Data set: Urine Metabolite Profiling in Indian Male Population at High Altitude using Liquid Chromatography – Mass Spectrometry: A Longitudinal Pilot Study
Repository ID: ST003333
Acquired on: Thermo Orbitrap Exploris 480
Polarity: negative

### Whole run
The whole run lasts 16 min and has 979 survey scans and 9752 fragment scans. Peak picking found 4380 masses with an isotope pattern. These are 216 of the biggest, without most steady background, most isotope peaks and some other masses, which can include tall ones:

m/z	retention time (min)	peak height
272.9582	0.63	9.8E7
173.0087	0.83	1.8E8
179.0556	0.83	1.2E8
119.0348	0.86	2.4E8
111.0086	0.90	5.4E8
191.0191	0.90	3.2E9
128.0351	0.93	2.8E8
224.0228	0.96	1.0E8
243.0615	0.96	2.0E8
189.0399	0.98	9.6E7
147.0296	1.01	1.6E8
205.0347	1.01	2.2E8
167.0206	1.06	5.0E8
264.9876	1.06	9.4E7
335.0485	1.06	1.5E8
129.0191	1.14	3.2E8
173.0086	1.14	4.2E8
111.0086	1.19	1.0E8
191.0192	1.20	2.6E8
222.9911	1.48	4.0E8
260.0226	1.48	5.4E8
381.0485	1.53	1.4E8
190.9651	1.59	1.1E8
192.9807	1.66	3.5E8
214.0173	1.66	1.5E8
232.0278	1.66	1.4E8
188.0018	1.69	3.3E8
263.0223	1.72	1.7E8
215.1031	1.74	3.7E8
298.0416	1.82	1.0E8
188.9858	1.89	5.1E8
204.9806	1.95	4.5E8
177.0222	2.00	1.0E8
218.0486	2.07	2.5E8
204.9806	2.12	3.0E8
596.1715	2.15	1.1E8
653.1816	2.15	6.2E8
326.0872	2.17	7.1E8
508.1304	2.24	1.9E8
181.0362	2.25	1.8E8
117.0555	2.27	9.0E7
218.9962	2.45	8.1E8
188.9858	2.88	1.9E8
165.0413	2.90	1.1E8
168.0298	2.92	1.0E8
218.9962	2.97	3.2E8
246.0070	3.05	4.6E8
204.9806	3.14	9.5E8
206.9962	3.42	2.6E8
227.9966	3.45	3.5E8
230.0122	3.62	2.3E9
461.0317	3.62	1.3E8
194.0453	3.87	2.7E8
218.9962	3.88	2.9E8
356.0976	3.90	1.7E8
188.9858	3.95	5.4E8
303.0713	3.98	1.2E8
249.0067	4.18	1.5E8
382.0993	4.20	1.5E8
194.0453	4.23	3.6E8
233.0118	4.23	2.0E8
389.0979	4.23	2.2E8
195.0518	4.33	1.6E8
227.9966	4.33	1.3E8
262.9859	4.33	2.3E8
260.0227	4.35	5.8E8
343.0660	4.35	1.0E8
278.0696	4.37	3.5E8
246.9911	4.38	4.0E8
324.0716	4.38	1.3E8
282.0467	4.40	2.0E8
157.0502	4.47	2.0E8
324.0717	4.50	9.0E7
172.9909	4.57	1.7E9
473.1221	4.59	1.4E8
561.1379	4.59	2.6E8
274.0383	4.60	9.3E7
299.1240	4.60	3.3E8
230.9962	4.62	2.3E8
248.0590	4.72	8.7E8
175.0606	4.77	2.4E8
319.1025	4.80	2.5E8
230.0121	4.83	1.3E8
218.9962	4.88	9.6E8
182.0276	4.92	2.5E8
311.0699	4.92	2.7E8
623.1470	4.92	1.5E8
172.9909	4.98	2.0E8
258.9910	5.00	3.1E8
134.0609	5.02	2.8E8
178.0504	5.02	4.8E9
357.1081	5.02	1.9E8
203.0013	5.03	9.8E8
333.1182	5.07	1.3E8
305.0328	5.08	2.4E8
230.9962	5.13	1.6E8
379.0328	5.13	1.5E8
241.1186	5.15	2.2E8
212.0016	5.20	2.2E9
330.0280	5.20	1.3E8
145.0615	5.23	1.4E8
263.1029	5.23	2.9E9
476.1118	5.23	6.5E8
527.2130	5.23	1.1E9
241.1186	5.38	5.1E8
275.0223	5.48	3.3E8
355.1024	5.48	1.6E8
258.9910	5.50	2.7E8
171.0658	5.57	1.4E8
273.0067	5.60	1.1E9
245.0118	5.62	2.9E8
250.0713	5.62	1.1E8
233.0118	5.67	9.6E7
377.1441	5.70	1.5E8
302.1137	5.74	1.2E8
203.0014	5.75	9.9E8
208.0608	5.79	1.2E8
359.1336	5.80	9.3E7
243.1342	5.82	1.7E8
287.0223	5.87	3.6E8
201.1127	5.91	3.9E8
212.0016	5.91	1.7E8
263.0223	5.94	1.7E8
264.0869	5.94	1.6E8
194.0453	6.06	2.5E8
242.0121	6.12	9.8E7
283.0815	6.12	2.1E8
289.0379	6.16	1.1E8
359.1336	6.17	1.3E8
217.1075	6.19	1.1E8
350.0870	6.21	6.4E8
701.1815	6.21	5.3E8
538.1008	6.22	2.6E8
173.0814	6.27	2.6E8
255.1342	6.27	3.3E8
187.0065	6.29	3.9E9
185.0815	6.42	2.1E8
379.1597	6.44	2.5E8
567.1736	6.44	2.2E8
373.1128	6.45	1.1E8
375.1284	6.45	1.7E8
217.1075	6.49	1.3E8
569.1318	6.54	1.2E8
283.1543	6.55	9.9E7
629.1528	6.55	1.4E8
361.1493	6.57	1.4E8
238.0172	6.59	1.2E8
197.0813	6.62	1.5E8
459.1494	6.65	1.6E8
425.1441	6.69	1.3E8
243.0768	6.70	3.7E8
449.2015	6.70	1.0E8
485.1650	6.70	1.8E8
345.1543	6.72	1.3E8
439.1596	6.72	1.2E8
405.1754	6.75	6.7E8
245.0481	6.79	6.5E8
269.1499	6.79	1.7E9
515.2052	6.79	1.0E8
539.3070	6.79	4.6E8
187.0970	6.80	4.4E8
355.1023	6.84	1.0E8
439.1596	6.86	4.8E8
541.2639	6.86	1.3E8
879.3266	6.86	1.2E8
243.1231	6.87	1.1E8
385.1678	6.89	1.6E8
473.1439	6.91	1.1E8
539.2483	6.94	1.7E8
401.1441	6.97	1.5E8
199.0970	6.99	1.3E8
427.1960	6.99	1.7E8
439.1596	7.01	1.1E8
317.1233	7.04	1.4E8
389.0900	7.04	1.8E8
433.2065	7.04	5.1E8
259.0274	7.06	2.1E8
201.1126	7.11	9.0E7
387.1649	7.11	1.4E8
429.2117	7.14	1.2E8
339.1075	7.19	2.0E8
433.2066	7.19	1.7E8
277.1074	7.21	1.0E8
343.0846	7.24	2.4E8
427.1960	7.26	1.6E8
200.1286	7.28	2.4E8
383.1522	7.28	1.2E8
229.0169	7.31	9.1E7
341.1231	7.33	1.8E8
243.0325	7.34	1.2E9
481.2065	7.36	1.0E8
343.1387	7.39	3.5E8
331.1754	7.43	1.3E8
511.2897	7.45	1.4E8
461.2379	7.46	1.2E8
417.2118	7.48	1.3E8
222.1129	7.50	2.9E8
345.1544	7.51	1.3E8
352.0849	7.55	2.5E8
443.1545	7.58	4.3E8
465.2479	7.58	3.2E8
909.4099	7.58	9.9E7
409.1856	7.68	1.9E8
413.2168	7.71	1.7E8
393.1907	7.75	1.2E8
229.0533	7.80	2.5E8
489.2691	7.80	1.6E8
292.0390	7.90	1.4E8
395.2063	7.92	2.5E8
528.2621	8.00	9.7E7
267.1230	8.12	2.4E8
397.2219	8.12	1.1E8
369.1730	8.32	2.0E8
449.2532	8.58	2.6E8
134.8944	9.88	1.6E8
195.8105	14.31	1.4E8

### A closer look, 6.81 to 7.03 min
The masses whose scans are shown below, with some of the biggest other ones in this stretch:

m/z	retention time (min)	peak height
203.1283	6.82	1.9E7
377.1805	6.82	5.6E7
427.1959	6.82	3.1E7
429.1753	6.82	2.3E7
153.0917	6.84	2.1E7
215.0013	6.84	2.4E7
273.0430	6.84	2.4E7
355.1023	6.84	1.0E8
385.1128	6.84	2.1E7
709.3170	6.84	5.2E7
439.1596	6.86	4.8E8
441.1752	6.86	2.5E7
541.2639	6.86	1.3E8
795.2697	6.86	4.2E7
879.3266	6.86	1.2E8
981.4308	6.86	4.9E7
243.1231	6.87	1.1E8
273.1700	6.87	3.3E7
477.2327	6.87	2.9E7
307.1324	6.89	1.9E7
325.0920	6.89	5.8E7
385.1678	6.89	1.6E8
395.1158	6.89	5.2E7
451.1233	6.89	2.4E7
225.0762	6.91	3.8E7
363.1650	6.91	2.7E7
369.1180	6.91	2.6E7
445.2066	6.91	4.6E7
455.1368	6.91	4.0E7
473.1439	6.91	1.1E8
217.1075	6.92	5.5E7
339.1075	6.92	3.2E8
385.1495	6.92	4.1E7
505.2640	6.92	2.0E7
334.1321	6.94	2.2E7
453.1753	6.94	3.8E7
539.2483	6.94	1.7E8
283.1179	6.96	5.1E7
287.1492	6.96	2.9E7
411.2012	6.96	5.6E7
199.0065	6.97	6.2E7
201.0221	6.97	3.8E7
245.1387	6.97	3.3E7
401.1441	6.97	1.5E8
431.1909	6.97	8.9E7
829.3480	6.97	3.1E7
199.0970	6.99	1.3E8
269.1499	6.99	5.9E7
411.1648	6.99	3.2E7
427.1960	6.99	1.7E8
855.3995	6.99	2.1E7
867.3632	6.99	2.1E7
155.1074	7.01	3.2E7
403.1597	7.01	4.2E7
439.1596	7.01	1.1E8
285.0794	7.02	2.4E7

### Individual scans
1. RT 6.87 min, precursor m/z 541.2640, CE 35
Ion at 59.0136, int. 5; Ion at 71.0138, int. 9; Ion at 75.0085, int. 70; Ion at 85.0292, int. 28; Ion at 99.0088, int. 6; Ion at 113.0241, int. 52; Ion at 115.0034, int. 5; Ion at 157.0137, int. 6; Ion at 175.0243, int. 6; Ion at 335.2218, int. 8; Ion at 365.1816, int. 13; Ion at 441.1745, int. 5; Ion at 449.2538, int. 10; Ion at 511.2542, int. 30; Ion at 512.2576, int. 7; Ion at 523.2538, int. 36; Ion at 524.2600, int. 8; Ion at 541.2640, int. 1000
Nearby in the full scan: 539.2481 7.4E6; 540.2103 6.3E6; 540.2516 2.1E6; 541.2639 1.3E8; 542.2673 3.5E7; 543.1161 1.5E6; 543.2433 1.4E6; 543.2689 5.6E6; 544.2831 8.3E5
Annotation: C27H41O11-; most likely C27H42O11 as [M-H]-. No structure assigned. Likely class: Steroids and steroid derivatives.
Ranked candidates for C27H42O11 [M-H]-:
- CC12CCC(OC3OC(C(=O)O)C(O)C(O)C3O)CC1CCC1C2C(O)CC2(C)C1CCC2(O)C(=O)CO: 0.33
- CC12CCC(O)CC1CCC1C2C(O)CC2(C)C1CCC2(O)C(=O)COC1OC(C(=O)O)C(O)C(O)C1O: 0.06
- CC12CC(=O)C(OC3OC(C(=O)O)C(O)C(O)C3O)CC1CCC1C2C(O)CC2(C)C1CCC2(O)CCO: 0.05
- something else: 0.56
Annotated peaks:
- m/z 541.2640 precursor
- m/z 523.2538 C27H39O10-
- m/z 511.2542 C26H39O10-
- m/z 449.2538 C25H37O7-
- m/z 441.1745 C21H29O10-
- m/z 365.1816 C16H29O9-
- m/z 335.2218 C20H31O4-
- m/z 175.0243 C6H7O6-
- m/z 157.0137 C6H5O5-
- m/z 115.0034 C4H3O4-
- m/z 113.0241 C5H5O3-
- m/z 99.0088 C4H3O3-
- m/z 85.0292 C4H5O2-
- m/z 75.0085 C2H3O3-
- m/z 71.0138 C3H3O2-
- m/z 59.0136 C2H3O2-

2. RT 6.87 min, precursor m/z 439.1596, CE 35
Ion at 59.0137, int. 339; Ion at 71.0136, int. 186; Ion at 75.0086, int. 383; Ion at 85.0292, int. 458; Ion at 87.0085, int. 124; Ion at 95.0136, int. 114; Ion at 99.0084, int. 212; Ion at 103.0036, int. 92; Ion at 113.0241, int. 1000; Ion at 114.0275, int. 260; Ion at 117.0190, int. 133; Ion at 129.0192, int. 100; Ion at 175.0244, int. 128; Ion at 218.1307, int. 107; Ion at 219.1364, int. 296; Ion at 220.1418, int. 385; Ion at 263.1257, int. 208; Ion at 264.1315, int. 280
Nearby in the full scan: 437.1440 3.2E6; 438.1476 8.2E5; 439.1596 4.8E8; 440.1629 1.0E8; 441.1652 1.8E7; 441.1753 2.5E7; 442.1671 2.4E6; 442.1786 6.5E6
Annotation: C21H27O10-; most likely C21H28O10 as [M-H]-. No structure assigned.
Ranked candidates for C21H28O10 [M-H]-:
- gamma-CEHC glucuronide, Cc1c(OC2OC(C(=O)O)C(O)C(O)C2O)cc2c(c1C)OC(C)(CCC(=O)O)CC2: 0.50
- something else: 0.50
Annotated peaks:
- m/z 218.1307 C14H18O2-•
- m/z 175.0244 C6H7O6-
- m/z 129.0192 C5H5O4-
- m/z 117.0190 C4H5O4-
- m/z 113.0241 C5H5O3-
- m/z 103.0036 C3H3O4-
- m/z 99.0084 C4H3O3-
- m/z 95.0136 C5H3O2-
- m/z 87.0085 C3H3O3-
- m/z 85.0292 C4H5O2-
- m/z 75.0086 C2H3O3-
- m/z 71.0136 C3H3O2-
- m/z 59.0137 C2H3O2-

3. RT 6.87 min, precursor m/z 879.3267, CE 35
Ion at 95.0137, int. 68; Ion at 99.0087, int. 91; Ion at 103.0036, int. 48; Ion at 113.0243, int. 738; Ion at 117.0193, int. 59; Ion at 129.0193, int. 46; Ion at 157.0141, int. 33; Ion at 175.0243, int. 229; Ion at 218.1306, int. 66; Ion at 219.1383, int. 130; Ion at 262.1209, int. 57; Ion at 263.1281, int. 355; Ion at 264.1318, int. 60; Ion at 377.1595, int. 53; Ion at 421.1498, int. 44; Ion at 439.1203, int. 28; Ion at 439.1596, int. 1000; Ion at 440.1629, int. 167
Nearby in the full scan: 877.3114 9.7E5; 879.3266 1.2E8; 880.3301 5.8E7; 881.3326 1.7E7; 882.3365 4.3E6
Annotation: Appears at about the same time as scan 2, and the two masses fit one molecule, C21H28O10, as [M-H]- there and [2M-H]- here. So this ion is probably C42H55O20-.
Annotated peaks:
- m/z 439.1596 C21H27O10-
- m/z 421.1498 C21H25O9-
- m/z 377.1595 C20H25O7-
- m/z 263.1281 C15H19O4-
- m/z 219.1383 C14H19O2-
- m/z 175.0243 C6H7O6-
- m/z 129.0193 C5H5O4-
- m/z 117.0193 C4H5O4-
- m/z 113.0243 C5H5O3-
- m/z 103.0036 C3H3O4-
- m/z 99.0087 C4H3O3-
- m/z 95.0137 C5H3O2-

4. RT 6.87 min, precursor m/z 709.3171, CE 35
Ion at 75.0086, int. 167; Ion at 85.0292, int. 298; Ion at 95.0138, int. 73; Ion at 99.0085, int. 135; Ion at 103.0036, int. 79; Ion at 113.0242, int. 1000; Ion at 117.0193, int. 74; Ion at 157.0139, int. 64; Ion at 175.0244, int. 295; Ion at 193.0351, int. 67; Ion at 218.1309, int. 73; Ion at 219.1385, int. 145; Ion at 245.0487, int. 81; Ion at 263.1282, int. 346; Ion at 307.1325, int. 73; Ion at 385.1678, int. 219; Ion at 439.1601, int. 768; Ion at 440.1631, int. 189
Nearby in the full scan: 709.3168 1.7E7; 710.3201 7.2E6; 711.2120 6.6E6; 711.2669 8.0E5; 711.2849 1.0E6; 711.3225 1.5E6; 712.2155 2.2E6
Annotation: By mass alone: 157.0139 C6H5O5-, 117.0193 C4H5O4-, 113.0242 C5H5O3-, 103.0036 C3H3O4-, 99.0085 C4H3O3-, 95.0138 C5H3O2-, 85.0292 C4H5O2-, 75.0086 C2H3O3-. Often a marker: 113.0242 (hexuronic acid or hexose fragment); isomers are possible. Formula candidates: C34H49N2O14-, score 0.31. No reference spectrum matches.

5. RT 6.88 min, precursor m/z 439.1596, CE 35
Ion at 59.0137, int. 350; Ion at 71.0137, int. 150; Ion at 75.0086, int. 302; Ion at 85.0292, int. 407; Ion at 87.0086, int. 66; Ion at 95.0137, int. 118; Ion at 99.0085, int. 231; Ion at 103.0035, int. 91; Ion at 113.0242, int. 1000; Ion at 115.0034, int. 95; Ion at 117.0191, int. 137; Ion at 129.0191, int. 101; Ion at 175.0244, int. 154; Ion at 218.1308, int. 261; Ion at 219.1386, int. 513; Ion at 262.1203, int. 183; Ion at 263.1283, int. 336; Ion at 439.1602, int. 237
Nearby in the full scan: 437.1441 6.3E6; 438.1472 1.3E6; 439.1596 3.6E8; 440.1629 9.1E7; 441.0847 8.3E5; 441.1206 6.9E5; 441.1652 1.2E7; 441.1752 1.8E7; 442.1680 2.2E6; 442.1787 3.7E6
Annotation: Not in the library, but it fragments like alpha-CEHC glucuronide (Cc1c(C)c2c(c(C)c1OC1OC(C(=O)O)C(O)C(O)C1O)CCC(C)(CCC(=O)O)O2) offset by -14.0157 = -CH2. Ion C21H27O10-, neutral C21H28O10. Reads as one CH2 fewer (demethylated form or lower homolog). Treat the relationship as a lead only.
Annotated peaks:
- m/z 439.1602 precursor
- m/z 263.1283 C15H19O4-
- m/z 262.1203 C15H18O4-•
- m/z 219.1386 C14H19O2-
- m/z 218.1308 C14H18O2-•
- m/z 175.0244 C6H7O6-
- m/z 129.0191 C5H5O4-
- m/z 117.0191 C4H5O4-
- m/z 115.0034 C4H3O4-
- m/z 113.0242 C5H5O3-
- m/z 103.0035 C3H3O4-
- m/z 99.0085 C4H3O3-
- m/z 95.0137 C5H3O2-
- m/z 87.0086 C3H3O3-
- m/z 85.0292 C4H5O2-
- m/z 75.0086 C2H3O3-
- m/z 71.0137 C3H3O2-
- m/z 59.0137 C2H3O2-

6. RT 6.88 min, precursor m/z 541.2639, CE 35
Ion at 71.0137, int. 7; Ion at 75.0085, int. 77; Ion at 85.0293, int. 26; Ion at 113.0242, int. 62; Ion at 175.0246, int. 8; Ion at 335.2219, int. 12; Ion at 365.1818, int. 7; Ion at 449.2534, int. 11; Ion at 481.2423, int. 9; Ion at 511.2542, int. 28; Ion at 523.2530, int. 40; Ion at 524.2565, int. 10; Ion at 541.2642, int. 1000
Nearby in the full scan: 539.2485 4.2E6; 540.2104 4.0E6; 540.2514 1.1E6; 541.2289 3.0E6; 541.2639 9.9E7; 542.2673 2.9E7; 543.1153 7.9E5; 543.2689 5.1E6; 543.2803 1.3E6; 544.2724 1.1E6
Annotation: Composition C27H41O11-; not identified further. Likely class: Steroids and steroid derivatives.
Annotated peaks:
- m/z 541.2642 precursor
- m/z 523.2530 C27H39O10-
- m/z 511.2542 C26H39O10-
- m/z 481.2423 C25H37O9-
- m/z 449.2534 C25H37O7-
- m/z 365.1818 C16H29O9-
- m/z 335.2219 C20H31O4-
- m/z 175.0246 C6H7O6-
- m/z 113.0242 C5H5O3-
- m/z 85.0293 C4H5O2-
- m/z 75.0085 C2H3O3-
- m/z 71.0137 C3H3O2-

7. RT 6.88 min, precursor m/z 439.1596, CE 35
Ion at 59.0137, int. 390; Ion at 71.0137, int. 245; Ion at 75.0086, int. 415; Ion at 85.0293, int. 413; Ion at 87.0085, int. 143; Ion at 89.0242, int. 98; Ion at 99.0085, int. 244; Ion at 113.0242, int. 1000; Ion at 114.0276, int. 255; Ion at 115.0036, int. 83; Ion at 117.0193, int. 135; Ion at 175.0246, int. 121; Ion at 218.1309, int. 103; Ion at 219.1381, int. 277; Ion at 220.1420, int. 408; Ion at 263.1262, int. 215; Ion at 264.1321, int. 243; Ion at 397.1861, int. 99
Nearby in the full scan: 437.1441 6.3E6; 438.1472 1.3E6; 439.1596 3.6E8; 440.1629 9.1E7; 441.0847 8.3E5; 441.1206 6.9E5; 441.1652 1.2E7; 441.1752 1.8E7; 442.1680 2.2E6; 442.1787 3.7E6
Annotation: Composition C21H27O10-; not identified further.
Annotated peaks:
- m/z 219.1381 C14H19O2-
- m/z 218.1309 C14H18O2-•
- m/z 175.0246 C6H7O6-
- m/z 117.0193 C4H5O4-
- m/z 115.0036 C4H3O4-
- m/z 113.0242 C5H5O3-
- m/z 99.0085 C4H3O3-
- m/z 89.0242 C3H5O3-
- m/z 87.0085 C3H3O3-
- m/z 85.0293 C4H5O2-
- m/z 75.0086 C2H3O3-
- m/z 71.0137 C3H3O2-
- m/z 59.0137 C2H3O2-

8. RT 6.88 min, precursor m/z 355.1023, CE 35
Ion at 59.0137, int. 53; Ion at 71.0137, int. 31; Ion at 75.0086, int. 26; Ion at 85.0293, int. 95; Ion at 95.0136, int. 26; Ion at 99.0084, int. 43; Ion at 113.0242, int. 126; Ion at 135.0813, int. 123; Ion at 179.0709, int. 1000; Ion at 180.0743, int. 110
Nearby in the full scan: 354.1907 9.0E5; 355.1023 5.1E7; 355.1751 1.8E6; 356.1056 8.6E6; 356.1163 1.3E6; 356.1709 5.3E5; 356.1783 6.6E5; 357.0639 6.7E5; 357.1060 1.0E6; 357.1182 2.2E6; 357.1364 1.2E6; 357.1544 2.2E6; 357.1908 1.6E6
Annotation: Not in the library, but it fragments like 4-Methylumbelliferyl glucuronide (Cc1cc(=O)oc2cc(OC3OC(C(=O)O)C(O)C(O)C3O)ccc12) offset by +4.0313 = +H4. Formula C16H20O9, [M-H]-. Suggests four more hydrogens. Treat the relationship as a lead only.
Annotated peaks:
- m/z 179.0709 C10H11O3-
- m/z 135.0813 C9H11O-
- m/z 113.0242 C5H5O3-
- m/z 99.0084 C4H3O3-
- m/z 95.0136 C5H3O2-
- m/z 85.0293 C4H5O2-
- m/z 75.0086 C2H3O3-
- m/z 71.0137 C3H3O2-
- m/z 59.0137 C2H3O2-

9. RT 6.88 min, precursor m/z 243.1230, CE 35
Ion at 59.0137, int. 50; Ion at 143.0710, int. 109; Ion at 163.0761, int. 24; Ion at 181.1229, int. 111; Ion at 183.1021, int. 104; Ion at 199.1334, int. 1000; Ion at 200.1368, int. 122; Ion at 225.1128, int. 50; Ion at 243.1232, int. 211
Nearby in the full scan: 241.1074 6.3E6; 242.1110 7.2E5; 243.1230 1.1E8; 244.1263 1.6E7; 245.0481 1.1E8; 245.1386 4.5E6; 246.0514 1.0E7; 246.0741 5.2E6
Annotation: Composition C12H19O5-; not identified further.
Annotated peaks:
- m/z 243.1232 precursor
- m/z 225.1128 C12H17O4-
- m/z 199.1334 C11H19O3-
- m/z 183.1021 C10H15O3-
- m/z 181.1229 C11H17O2-
- m/z 143.0710 C7H11O3-
- m/z 59.0137 C2H3O2-

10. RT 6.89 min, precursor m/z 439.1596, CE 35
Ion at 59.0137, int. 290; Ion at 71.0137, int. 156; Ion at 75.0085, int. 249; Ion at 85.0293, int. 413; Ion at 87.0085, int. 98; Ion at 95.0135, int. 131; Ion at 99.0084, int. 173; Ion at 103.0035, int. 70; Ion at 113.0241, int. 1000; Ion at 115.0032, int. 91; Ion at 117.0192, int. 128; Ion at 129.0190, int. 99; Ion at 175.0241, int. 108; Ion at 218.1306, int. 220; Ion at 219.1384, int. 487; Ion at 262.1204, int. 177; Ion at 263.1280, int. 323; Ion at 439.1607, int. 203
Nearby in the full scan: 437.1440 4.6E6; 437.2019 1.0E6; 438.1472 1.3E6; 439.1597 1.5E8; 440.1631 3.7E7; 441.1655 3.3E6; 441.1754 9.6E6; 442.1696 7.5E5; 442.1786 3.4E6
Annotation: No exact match. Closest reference: alpha-CEHC glucuronide, Cc1c(C)c2c(c(C)c1OC1OC(C(=O)O)C(O)C(O)C1O)CCC(C)(CCC(=O)O)O2 ([M-H]- 453.1766), shifted by -14.0157 (-CH2). That gives C21H28O10 ([M-H]-). Likely change: one CH2 fewer (demethylated form or lower homolog). The scaffold is a hypothesis.
Annotated peaks:
- m/z 439.1607 precursor
- m/z 263.1280 C15H19O4-
- m/z 262.1204 C15H18O4-•
- m/z 219.1384 C14H19O2-
- m/z 218.1306 C14H18O2-•
- m/z 175.0241 C6H7O6-
- m/z 129.0190 C5H5O4-
- m/z 117.0192 C4H5O4-
- m/z 115.0032 C4H3O4-
- m/z 113.0241 C5H5O3-
- m/z 103.0035 C3H3O4-
- m/z 99.0084 C4H3O3-
- m/z 95.0135 C5H3O2-
- m/z 87.0085 C3H3O3-
- m/z 85.0293 C4H5O2-
- m/z 75.0085 C2H3O3-
- m/z 71.0137 C3H3O2-
- m/z 59.0137 C2H3O2-

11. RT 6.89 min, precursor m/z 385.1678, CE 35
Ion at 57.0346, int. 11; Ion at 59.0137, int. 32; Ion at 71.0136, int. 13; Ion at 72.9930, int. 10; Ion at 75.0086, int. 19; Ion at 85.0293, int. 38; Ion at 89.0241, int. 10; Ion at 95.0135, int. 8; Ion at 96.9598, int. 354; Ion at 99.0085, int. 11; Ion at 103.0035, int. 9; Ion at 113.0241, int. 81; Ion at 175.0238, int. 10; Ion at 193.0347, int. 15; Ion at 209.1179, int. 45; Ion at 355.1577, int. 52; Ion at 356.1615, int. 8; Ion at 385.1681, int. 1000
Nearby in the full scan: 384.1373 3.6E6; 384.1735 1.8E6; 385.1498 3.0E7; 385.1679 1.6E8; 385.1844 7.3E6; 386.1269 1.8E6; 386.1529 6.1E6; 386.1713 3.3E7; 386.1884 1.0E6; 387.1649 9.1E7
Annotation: C19H29O6S-; most likely C19H30O6S as [M-H]-. No structure assigned.
Annotated peaks:
- m/z 385.1681 precursor
- m/z 355.1577 C18H27O5S-
- m/z 209.1179 C12H17O3-
- m/z 113.0241 C5H5O3-
- m/z 96.9598 HO4S-
- m/z 85.0293 C4H5O2-
- m/z 75.0086 C2H3O3-
- m/z 59.0137 C2H3O2-

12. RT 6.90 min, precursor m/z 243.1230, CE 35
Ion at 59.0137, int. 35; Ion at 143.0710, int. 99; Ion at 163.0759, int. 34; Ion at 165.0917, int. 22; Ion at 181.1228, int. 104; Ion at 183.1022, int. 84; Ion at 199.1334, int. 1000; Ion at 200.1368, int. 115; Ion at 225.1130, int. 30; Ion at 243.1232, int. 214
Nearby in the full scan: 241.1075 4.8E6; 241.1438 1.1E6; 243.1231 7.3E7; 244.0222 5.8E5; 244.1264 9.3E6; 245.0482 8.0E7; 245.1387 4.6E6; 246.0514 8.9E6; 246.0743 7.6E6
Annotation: Composition C12H19O5-; not identified further.
Annotated peaks:
- m/z 243.1232 precursor
- m/z 199.1334 C11H19O3-
- m/z 183.1022 C10H15O3-
- m/z 181.1228 C11H17O2-
- m/z 143.0710 C7H11O3-

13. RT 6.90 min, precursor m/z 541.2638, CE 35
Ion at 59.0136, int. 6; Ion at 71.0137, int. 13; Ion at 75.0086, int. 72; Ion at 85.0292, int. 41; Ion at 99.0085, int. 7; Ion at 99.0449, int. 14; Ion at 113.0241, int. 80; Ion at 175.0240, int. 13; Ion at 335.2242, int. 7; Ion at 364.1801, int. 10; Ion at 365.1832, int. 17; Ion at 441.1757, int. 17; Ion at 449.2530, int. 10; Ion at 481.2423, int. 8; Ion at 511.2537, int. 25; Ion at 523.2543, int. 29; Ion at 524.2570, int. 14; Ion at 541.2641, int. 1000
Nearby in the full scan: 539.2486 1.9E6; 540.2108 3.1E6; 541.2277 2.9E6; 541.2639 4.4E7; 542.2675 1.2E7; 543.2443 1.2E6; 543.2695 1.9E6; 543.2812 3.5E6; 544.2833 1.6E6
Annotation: C27H41O11-; most likely C27H42O11 as [M-H]-. No structure assigned. Likely class: Steroids and steroid derivatives.
Ranked candidates for C27H42O11 [M-H]-:
- CC12CCC(OC3OC(C(=O)O)C(O)C(O)C3O)CC1CCC1C2C(O)CC2(C)C1CCC2(O)C(=O)CO: 0.33
- CC12CCC(O)CC1CCC1C2C(O)CC2(C)C1CCC2(O)C(=O)COC1OC(C(=O)O)C(O)C(O)C1O: 0.06
- CC12CC(=O)C(OC3OC(C(=O)O)C(O)C(O)C3O)CC1CCC1C2C(O)CC2(C)C1CCC2(O)CCO: 0.05
- something else: 0.56
Annotated peaks:
- m/z 541.2641 precursor
- m/z 523.2543 C27H39O10-
- m/z 511.2537 C26H39O10-
- m/z 481.2423 C25H37O9-
- m/z 449.2530 C25H37O7-
- m/z 441.1757 C21H29O10-
- m/z 175.0240 C6H7O6-
- m/z 113.0241 C5H5O3-
- m/z 99.0449 C5H7O2-
- m/z 99.0085 C4H3O3-
- m/z 85.0292 C4H5O2-
- m/z 75.0086 C2H3O3-
- m/z 71.0137 C3H3O2-
- m/z 59.0136 C2H3O2-

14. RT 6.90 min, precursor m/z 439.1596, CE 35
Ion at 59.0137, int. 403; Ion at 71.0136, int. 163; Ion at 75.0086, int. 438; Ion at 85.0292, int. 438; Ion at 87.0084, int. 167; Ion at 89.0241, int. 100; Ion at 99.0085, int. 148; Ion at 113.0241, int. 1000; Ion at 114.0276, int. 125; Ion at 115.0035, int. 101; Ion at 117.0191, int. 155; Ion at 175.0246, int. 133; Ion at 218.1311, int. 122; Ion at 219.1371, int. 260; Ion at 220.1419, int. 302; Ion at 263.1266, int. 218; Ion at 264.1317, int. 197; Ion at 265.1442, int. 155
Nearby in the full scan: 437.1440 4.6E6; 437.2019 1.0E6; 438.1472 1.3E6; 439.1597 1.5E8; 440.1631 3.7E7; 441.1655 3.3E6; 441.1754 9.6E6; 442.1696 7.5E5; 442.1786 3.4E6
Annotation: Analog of alpha-CEHC glucuronide (Cc1c(C)c2c(c(C)c1OC1OC(C(=O)O)C(O)C(O)C1O)CCC(C)(CCC(=O)O)O2); mass difference -14.0157, -CH2. Formula C21H28O10, [M-H]-. The formula is firmer than the structure.
Annotated peaks:
- m/z 218.1311 C14H18O2-•
- m/z 175.0246 C6H7O6-
- m/z 117.0191 C4H5O4-
- m/z 115.0035 C4H3O4-
- m/z 113.0241 C5H5O3-
- m/z 99.0085 C4H3O3-
- m/z 87.0084 C3H3O3-
- m/z 85.0292 C4H5O2-
- m/z 75.0086 C2H3O3-
- m/z 71.0136 C3H3O2-
- m/z 59.0137 C2H3O2-

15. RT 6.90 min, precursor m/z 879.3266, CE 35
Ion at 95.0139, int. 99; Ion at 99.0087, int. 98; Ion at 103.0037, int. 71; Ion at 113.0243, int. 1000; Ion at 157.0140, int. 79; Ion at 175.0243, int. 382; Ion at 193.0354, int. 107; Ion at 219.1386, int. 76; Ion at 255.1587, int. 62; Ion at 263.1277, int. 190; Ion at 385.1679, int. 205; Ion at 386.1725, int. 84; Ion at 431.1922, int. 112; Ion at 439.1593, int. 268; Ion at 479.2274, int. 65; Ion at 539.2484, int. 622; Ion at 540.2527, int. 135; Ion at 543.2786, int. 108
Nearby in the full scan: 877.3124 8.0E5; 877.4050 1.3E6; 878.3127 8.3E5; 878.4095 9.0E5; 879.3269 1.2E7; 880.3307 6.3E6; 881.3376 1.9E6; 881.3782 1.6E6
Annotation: Comes out with scan 2, and together they fit one molecule, C21H28O10, as [M-H]- there and [2M-H]- here. So this ion is probably C42H55O20-.
Annotated peaks:
- m/z 543.2786 C27H43O11-
- m/z 539.2484 C27H39O11-
- m/z 479.2274 C25H35O9-
- m/z 439.1593 C21H27O10-
- m/z 431.1922 C20H31O10-
- m/z 263.1277 C15H19O4-
- m/z 255.1587 C14H23O4-
- m/z 219.1386 C14H19O2-
- m/z 193.0354 C6H9O7-
- m/z 175.0243 C6H7O6-
- m/z 157.0140 C6H5O5-
- m/z 113.0243 C5H5O3-
- m/z 103.0037 C3H3O4-
- m/z 99.0087 C4H3O3-
- m/z 95.0139 C5H3O2-

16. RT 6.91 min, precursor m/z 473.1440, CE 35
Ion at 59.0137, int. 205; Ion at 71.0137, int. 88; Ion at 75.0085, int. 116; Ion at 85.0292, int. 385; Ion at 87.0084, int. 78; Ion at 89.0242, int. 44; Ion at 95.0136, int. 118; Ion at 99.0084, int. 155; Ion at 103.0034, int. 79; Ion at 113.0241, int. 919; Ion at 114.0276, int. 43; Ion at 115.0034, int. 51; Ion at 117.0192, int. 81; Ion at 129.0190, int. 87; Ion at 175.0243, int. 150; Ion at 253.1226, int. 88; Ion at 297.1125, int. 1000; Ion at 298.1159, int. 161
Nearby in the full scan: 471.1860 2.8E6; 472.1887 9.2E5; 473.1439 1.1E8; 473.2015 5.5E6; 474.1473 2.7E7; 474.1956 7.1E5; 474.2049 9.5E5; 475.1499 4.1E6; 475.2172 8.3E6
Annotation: C24H25O10-; most likely C24H26O10 as [M-H]-. No structure assigned.
Ranked candidates for C24H26O10 [M-H]-:
- Enterolactone 3''-glucuronide, O=C1OCC(Cc2cccc(OC3OC(C(=O)O)C(O)C(O)C3O)c2)C1Cc1cccc(O)c1: 0.41
- Enterolactone 3'-glucuronide, O=C1OCC(Cc2cccc(O)c2)C1Cc1cccc(OC2OC(C(=O)O)C(O)C(O)C2O)c1: 0.17
- something else: 0.42
Annotated peaks:
- m/z 297.1125 C18H17O4-
- m/z 253.1226 C17H17O2-
- m/z 175.0243 C6H7O6-
- m/z 129.0190 C5H5O4-
- m/z 117.0192 C4H5O4-
- m/z 115.0034 C4H3O4-
- m/z 113.0241 C5H5O3-
- m/z 103.0034 C3H3O4-
- m/z 99.0084 C4H3O3-
- m/z 95.0136 C5H3O2-
- m/z 89.0242 C3H5O3-
- m/z 87.0084 C3H3O3-
- m/z 85.0292 C4H5O2-
- m/z 75.0085 C2H3O3-
- m/z 71.0137 C3H3O2-
- m/z 59.0137 C2H3O2-

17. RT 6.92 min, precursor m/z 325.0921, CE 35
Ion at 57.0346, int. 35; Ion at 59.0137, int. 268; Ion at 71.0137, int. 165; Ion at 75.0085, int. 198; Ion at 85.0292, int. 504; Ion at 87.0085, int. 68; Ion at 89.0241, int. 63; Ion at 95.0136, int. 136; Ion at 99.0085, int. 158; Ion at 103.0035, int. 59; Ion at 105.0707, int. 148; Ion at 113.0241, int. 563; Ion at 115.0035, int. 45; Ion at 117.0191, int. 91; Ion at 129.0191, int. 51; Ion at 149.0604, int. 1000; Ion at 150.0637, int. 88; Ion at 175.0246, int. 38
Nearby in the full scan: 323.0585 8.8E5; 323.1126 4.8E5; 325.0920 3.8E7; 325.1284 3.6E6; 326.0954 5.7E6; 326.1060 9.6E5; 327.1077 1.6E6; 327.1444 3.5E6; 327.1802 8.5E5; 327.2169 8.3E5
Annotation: C15H17O8-; most likely C15H18O8 as [M-H]-. No structure assigned. Likely class: Organooxygen compounds.
Annotated peaks:
- m/z 149.0604 C9H9O2-
- m/z 129.0191 C5H5O4-
- m/z 117.0191 C4H5O4-
- m/z 115.0035 C4H3O4-
- m/z 113.0241 C5H5O3-
- m/z 105.0707 C8H9-
- m/z 103.0035 C3H3O4-
- m/z 99.0085 C4H3O3-
- m/z 95.0136 C5H3O2-
- m/z 89.0241 C3H5O3-
- m/z 87.0085 C3H3O3-
- m/z 85.0292 C4H5O2-
- m/z 75.0085 C2H3O3-
- m/z 71.0137 C3H3O2-
- m/z 59.0137 C2H3O2-

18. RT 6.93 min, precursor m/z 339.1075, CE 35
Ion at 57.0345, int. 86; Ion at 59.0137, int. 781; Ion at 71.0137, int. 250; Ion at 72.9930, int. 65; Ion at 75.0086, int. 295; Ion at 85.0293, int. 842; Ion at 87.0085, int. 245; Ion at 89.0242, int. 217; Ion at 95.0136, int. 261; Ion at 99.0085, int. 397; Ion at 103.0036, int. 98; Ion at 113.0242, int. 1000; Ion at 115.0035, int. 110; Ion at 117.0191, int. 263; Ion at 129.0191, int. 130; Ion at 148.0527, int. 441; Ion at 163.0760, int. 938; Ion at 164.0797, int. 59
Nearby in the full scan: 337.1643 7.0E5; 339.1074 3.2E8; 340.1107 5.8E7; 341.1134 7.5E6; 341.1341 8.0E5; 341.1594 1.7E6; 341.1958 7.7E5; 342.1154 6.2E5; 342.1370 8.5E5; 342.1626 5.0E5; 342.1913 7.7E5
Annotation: C16H19O8-; most likely C16H20O8 as [M-H]-. No structure assigned. Likely class: Organooxygen compounds.
Annotated peaks:
- m/z 163.0760 C10H11O2-
- m/z 148.0527 C9H8O2-•
- m/z 129.0191 C5H5O4-
- m/z 117.0191 C4H5O4-
- m/z 115.0035 C4H3O4-
- m/z 113.0242 C5H5O3-
- m/z 103.0036 C3H3O4-
- m/z 99.0085 C4H3O3-
- m/z 95.0136 C5H3O2-
- m/z 89.0242 C3H5O3-
- m/z 87.0085 C3H3O3-
- m/z 85.0293 C4H5O2-
- m/z 75.0086 C2H3O3-
- m/z 72.9930 C2HO3-
- m/z 71.0137 C3H3O2-
- m/z 59.0137 C2H3O2-
- m/z 57.0345 C3H5O-

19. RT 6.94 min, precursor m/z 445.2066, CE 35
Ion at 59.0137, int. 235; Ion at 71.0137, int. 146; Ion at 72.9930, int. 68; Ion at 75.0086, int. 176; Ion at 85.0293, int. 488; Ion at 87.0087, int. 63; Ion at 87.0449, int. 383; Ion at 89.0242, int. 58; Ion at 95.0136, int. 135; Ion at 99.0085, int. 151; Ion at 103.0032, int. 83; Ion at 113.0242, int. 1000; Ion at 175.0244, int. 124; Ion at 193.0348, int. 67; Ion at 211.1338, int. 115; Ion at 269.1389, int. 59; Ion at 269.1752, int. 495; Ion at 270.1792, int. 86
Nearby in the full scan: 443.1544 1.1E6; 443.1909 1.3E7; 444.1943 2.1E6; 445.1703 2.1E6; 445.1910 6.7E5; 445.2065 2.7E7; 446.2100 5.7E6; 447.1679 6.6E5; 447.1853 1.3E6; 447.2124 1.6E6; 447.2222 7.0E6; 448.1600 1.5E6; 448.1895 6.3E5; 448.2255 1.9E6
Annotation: C21H33O10-; most likely C21H34O10 as [M-H]-. No structure assigned.
Annotated peaks:
- m/z 269.1752 C15H25O4-
- m/z 269.1389 C14H21O5-
- m/z 211.1338 C12H19O3-
- m/z 193.0348 C6H9O7-
- m/z 175.0244 C6H7O6-
- m/z 113.0242 C5H5O3-
- m/z 103.0032 C3H3O4-
- m/z 99.0085 C4H3O3-
- m/z 95.0136 C5H3O2-
- m/z 89.0242 C3H5O3-
- m/z 87.0449 C4H7O2-
- m/z 87.0087 C3H3O3-
- m/z 85.0293 C4H5O2-
- m/z 75.0086 C2H3O3-
- m/z 72.9930 C2HO3-
- m/z 71.0137 C3H3O2-
- m/z 59.0137 C2H3O2-

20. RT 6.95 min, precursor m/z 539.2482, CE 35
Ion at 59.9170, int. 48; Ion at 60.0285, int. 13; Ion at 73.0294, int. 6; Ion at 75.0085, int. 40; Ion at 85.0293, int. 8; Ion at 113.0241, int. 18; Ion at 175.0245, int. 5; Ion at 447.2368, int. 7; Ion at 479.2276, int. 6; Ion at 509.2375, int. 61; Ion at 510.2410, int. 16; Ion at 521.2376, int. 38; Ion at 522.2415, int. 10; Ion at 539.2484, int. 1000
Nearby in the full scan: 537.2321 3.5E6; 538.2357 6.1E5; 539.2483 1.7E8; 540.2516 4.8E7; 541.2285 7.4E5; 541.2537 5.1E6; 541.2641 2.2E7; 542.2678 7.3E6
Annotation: C27H39O11-; most likely C27H40O11 as [M-H]-. No structure assigned. Likely class: Steroids and steroid derivatives.
Annotated peaks:
- m/z 539.2484 precursor
- m/z 521.2376 C27H37O10-
- m/z 509.2375 C26H37O10-
- m/z 479.2276 C25H35O9-
- m/z 447.2368 C25H35O7-
- m/z 175.0245 C6H7O6-
- m/z 113.0241 C5H5O3-
- m/z 85.0293 C4H5O2-
- m/z 75.0085 C2H3O3-
- m/z 73.0294 C3H5O2-

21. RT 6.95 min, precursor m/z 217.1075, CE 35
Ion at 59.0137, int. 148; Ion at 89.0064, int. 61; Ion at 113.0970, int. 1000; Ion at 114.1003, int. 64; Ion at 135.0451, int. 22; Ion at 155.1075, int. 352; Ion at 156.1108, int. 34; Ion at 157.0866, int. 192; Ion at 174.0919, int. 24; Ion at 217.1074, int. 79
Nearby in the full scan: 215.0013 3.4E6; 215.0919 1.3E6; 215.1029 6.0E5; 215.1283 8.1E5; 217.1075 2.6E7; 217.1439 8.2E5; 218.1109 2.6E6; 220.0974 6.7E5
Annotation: Composition C10H17O5-; not identified further.
Annotated peaks:
- m/z 217.1074 precursor
- m/z 157.0866 C8H13O3-
- m/z 155.1075 C9H15O2-
- m/z 113.0970 C7H13O-
- m/z 59.0137 C2H3O2-

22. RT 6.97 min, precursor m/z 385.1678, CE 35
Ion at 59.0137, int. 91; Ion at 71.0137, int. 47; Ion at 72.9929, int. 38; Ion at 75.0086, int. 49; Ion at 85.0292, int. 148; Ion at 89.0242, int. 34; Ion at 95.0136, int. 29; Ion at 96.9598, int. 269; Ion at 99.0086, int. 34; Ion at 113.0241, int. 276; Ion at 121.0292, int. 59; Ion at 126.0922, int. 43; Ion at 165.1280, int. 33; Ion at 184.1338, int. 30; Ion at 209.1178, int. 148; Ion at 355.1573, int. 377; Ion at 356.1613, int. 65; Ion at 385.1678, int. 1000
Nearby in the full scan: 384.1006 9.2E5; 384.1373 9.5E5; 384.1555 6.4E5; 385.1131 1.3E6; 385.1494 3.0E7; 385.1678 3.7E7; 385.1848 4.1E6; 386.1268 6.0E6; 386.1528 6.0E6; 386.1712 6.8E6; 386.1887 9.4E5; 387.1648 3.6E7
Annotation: C19H29O6S-; most likely C19H30O6S as [M-H]-. No structure assigned.
Annotated peaks:
- m/z 385.1678 precursor
- m/z 355.1573 C18H27O5S-
- m/z 209.1178 C12H17O3-
- m/z 165.1280 C11H17O-
- m/z 121.0292 C7H5O2-
- m/z 113.0241 C5H5O3-
- m/z 99.0086 C4H3O3-
- m/z 96.9598 HO4S-
- m/z 95.0136 C5H3O2-
- m/z 89.0242 C3H5O3-
- m/z 85.0292 C4H5O2-
- m/z 75.0086 C2H3O3-
- m/z 72.9929 C2HO3-
- m/z 71.0137 C3H3O2-
- m/z 59.0137 C2H3O2-

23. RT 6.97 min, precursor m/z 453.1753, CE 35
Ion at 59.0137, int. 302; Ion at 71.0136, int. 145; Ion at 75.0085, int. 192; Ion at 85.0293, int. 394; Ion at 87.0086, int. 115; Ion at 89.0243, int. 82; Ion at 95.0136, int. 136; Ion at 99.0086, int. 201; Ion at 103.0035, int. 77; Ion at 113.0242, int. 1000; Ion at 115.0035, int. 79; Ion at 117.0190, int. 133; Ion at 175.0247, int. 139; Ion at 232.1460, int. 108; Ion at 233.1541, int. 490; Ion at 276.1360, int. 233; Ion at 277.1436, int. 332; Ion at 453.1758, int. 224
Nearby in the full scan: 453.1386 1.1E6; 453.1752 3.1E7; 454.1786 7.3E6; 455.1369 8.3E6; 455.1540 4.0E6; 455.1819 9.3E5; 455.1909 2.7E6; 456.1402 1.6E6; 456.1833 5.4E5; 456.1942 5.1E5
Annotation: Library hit: alpha-CEHC glucuronide; C22H30O10; [M-H]-; Cc1c(C)c2c(c(C)c1OC1OC(C(=O)O)C(O)C(O)C1O)CCC(C)(CCC(=O)O)O2. Isomers are not excluded. Compound class: Organic oxygen compounds > Organooxygen compounds.
Annotated peaks:
- m/z 453.1758 precursor
- m/z 277.1436 C16H21O4-
- m/z 276.1360 C16H20O4-•
- m/z 233.1541 C15H21O2-
- m/z 232.1460 C15H20O2-•
- m/z 175.0247 C6H7O6-
- m/z 117.0190 C4H5O4-
- m/z 113.0242 C5H5O3-
- m/z 103.0035 C3H3O4-
- m/z 99.0086 C4H3O3-
- m/z 95.0136 C5H3O2-
- m/z 87.0086 C3H3O3-
- m/z 85.0293 C4H5O2-
- m/z 75.0085 C2H3O3-
- m/z 71.0136 C3H3O2-
- m/z 59.0137 C2H3O2-

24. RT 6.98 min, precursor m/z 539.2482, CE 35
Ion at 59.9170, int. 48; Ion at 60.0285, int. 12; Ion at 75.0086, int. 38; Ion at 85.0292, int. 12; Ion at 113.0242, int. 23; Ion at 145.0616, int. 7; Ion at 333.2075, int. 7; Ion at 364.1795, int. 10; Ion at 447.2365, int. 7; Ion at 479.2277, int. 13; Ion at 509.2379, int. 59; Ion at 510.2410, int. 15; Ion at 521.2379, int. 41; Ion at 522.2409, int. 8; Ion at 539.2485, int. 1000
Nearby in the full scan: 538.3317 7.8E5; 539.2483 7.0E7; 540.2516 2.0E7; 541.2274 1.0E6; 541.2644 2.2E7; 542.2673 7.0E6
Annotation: Composition C27H39O11-; not identified further. Likely class: Steroids and steroid derivatives.
Annotated peaks:
- m/z 539.2485 precursor
- m/z 521.2379 C27H37O10-
- m/z 509.2379 C26H37O10-
- m/z 479.2277 C25H35O9-
- m/z 447.2365 C25H35O7-
- m/z 113.0242 C5H5O3-
- m/z 85.0292 C4H5O2-
- m/z 75.0086 C2H3O3-

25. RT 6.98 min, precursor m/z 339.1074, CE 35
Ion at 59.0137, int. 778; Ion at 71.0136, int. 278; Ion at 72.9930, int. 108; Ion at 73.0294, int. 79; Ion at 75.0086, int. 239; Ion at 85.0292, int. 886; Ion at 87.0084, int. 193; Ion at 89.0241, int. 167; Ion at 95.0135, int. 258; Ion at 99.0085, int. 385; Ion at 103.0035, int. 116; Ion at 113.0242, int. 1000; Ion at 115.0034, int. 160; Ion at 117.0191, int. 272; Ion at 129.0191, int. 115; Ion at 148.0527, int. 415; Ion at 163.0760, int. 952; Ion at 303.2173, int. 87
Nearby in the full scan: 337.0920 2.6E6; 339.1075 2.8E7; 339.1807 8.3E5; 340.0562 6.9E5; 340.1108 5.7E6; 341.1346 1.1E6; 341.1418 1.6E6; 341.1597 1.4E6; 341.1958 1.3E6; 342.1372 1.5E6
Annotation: Composition C16H19O8-; not identified further. Likely class: Organooxygen compounds.
Annotated peaks:
- m/z 163.0760 C10H11O2-
- m/z 148.0527 C9H8O2-•
- m/z 129.0191 C5H5O4-
- m/z 117.0191 C4H5O4-
- m/z 115.0034 C4H3O4-
- m/z 113.0242 C5H5O3-
- m/z 103.0035 C3H3O4-
- m/z 99.0085 C4H3O3-
- m/z 95.0135 C5H3O2-
- m/z 89.0241 C3H5O3-
- m/z 87.0084 C3H3O3-
- m/z 85.0292 C4H5O2-
- m/z 75.0086 C2H3O3-
- m/z 73.0294 C3H5O2-
- m/z 72.9930 C2HO3-
- m/z 71.0136 C3H3O2-
- m/z 59.0137 C2H3O2-

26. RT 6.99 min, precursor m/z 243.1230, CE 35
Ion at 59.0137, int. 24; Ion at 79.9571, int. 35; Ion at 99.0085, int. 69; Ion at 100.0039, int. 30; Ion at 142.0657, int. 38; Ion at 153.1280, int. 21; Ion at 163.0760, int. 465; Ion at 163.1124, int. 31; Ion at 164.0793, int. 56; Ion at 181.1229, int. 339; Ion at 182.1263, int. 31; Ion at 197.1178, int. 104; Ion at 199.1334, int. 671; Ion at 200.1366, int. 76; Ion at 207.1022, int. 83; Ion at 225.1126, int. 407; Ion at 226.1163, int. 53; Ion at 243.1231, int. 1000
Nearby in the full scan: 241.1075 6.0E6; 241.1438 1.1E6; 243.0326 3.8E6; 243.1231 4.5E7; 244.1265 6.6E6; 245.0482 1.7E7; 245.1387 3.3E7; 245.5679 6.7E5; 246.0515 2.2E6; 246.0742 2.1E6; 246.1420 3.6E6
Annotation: Composition C12H19O5-; not identified further.
Annotated peaks:
- m/z 243.1231 precursor
- m/z 225.1126 C12H17O4-
- m/z 207.1022 C12H15O3-
- m/z 199.1334 C11H19O3-
- m/z 197.1178 C11H17O3-
- m/z 181.1229 C11H17O2-
- m/z 163.1124 C11H15O-
- m/z 163.0760 C10H11O2-
- m/z 99.0085 C4H3O3-

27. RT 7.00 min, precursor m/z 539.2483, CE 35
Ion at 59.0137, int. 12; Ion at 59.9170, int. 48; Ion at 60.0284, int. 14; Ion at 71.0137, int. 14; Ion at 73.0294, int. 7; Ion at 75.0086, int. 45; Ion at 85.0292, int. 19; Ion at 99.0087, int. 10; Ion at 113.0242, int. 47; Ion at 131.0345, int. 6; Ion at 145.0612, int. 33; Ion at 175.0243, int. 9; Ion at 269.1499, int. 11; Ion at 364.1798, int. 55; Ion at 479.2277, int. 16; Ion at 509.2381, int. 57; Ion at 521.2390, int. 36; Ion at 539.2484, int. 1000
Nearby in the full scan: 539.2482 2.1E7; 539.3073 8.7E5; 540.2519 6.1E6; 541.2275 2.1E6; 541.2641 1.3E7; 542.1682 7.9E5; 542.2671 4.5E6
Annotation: Composition C27H39O11-; not identified further. Likely class: Steroids and steroid derivatives.
Annotated peaks:
- m/z 539.2484 precursor
- m/z 521.2390 C27H37O10-
- m/z 509.2381 C26H37O10-
- m/z 479.2277 C25H35O9-
- m/z 175.0243 C6H7O6-
- m/z 131.0345 C5H7O4-
- m/z 113.0242 C5H5O3-
- m/z 99.0087 C4H3O3-
- m/z 85.0292 C4H5O2-
- m/z 75.0086 C2H3O3-
- m/z 73.0294 C3H5O2-
- m/z 71.0137 C3H3O2-
- m/z 59.0137 C2H3O2-

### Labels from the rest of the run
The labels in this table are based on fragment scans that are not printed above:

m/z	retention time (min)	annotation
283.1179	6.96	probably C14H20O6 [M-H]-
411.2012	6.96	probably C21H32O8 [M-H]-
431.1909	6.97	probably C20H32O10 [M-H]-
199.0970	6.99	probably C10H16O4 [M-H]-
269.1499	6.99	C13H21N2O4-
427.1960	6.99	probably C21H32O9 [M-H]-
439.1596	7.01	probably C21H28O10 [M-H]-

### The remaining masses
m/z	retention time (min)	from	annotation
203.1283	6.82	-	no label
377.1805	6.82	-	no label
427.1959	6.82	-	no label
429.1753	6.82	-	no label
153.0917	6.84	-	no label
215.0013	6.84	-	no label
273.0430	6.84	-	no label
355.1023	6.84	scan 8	probably C16H20O9 [M-H]-
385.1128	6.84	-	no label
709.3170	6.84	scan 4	no label
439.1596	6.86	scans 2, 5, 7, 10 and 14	probably C21H28O10 [M-H]-
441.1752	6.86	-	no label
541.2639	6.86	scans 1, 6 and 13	probably C27H42O11 [M-H]-
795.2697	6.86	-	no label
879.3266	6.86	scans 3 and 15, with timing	probably [2M-H]- of the molecule that gives 439.1596 (C21H28O10)
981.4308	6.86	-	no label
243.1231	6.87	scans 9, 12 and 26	C12H19O5-
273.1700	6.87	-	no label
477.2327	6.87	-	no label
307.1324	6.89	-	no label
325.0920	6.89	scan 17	probably C15H18O8 [M-H]-
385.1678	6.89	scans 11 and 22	probably C19H30O6S [M-H]-
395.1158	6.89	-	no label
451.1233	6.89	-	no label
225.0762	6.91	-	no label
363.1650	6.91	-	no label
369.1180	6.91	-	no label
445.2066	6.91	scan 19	probably C21H34O10 [M-H]-
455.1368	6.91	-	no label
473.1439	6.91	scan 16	probably C24H26O10 [M-H]-
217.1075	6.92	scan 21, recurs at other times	C10H17O5- (perhaps background, or a peak's tail)
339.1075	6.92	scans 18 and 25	probably C16H20O8 [M-H]-
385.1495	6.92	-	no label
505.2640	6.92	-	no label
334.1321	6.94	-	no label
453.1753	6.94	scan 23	putatively alpha-CEHC glucuronide or an isomer, C22H30O10 [M-H]-
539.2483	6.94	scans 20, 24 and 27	probably C27H40O11 [M-H]-
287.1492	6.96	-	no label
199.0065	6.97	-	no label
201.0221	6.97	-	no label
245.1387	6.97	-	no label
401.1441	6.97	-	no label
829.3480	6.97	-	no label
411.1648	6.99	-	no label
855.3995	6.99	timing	probably [2M-H]- of the molecule that gives 427.1960 (C21H32O9)
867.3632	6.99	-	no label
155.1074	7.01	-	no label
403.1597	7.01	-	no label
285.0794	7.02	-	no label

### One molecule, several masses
- At 6.86 min, 2 masses probably come from one molecule, C21H28O10: 439.1596 [M-H]- and 879.3266 [2M-H]-.
- At 6.99 min, 2 masses probably come from one molecule, C21H32O9: 427.1960 [M-H]- and 855.3995 [2M-H]-.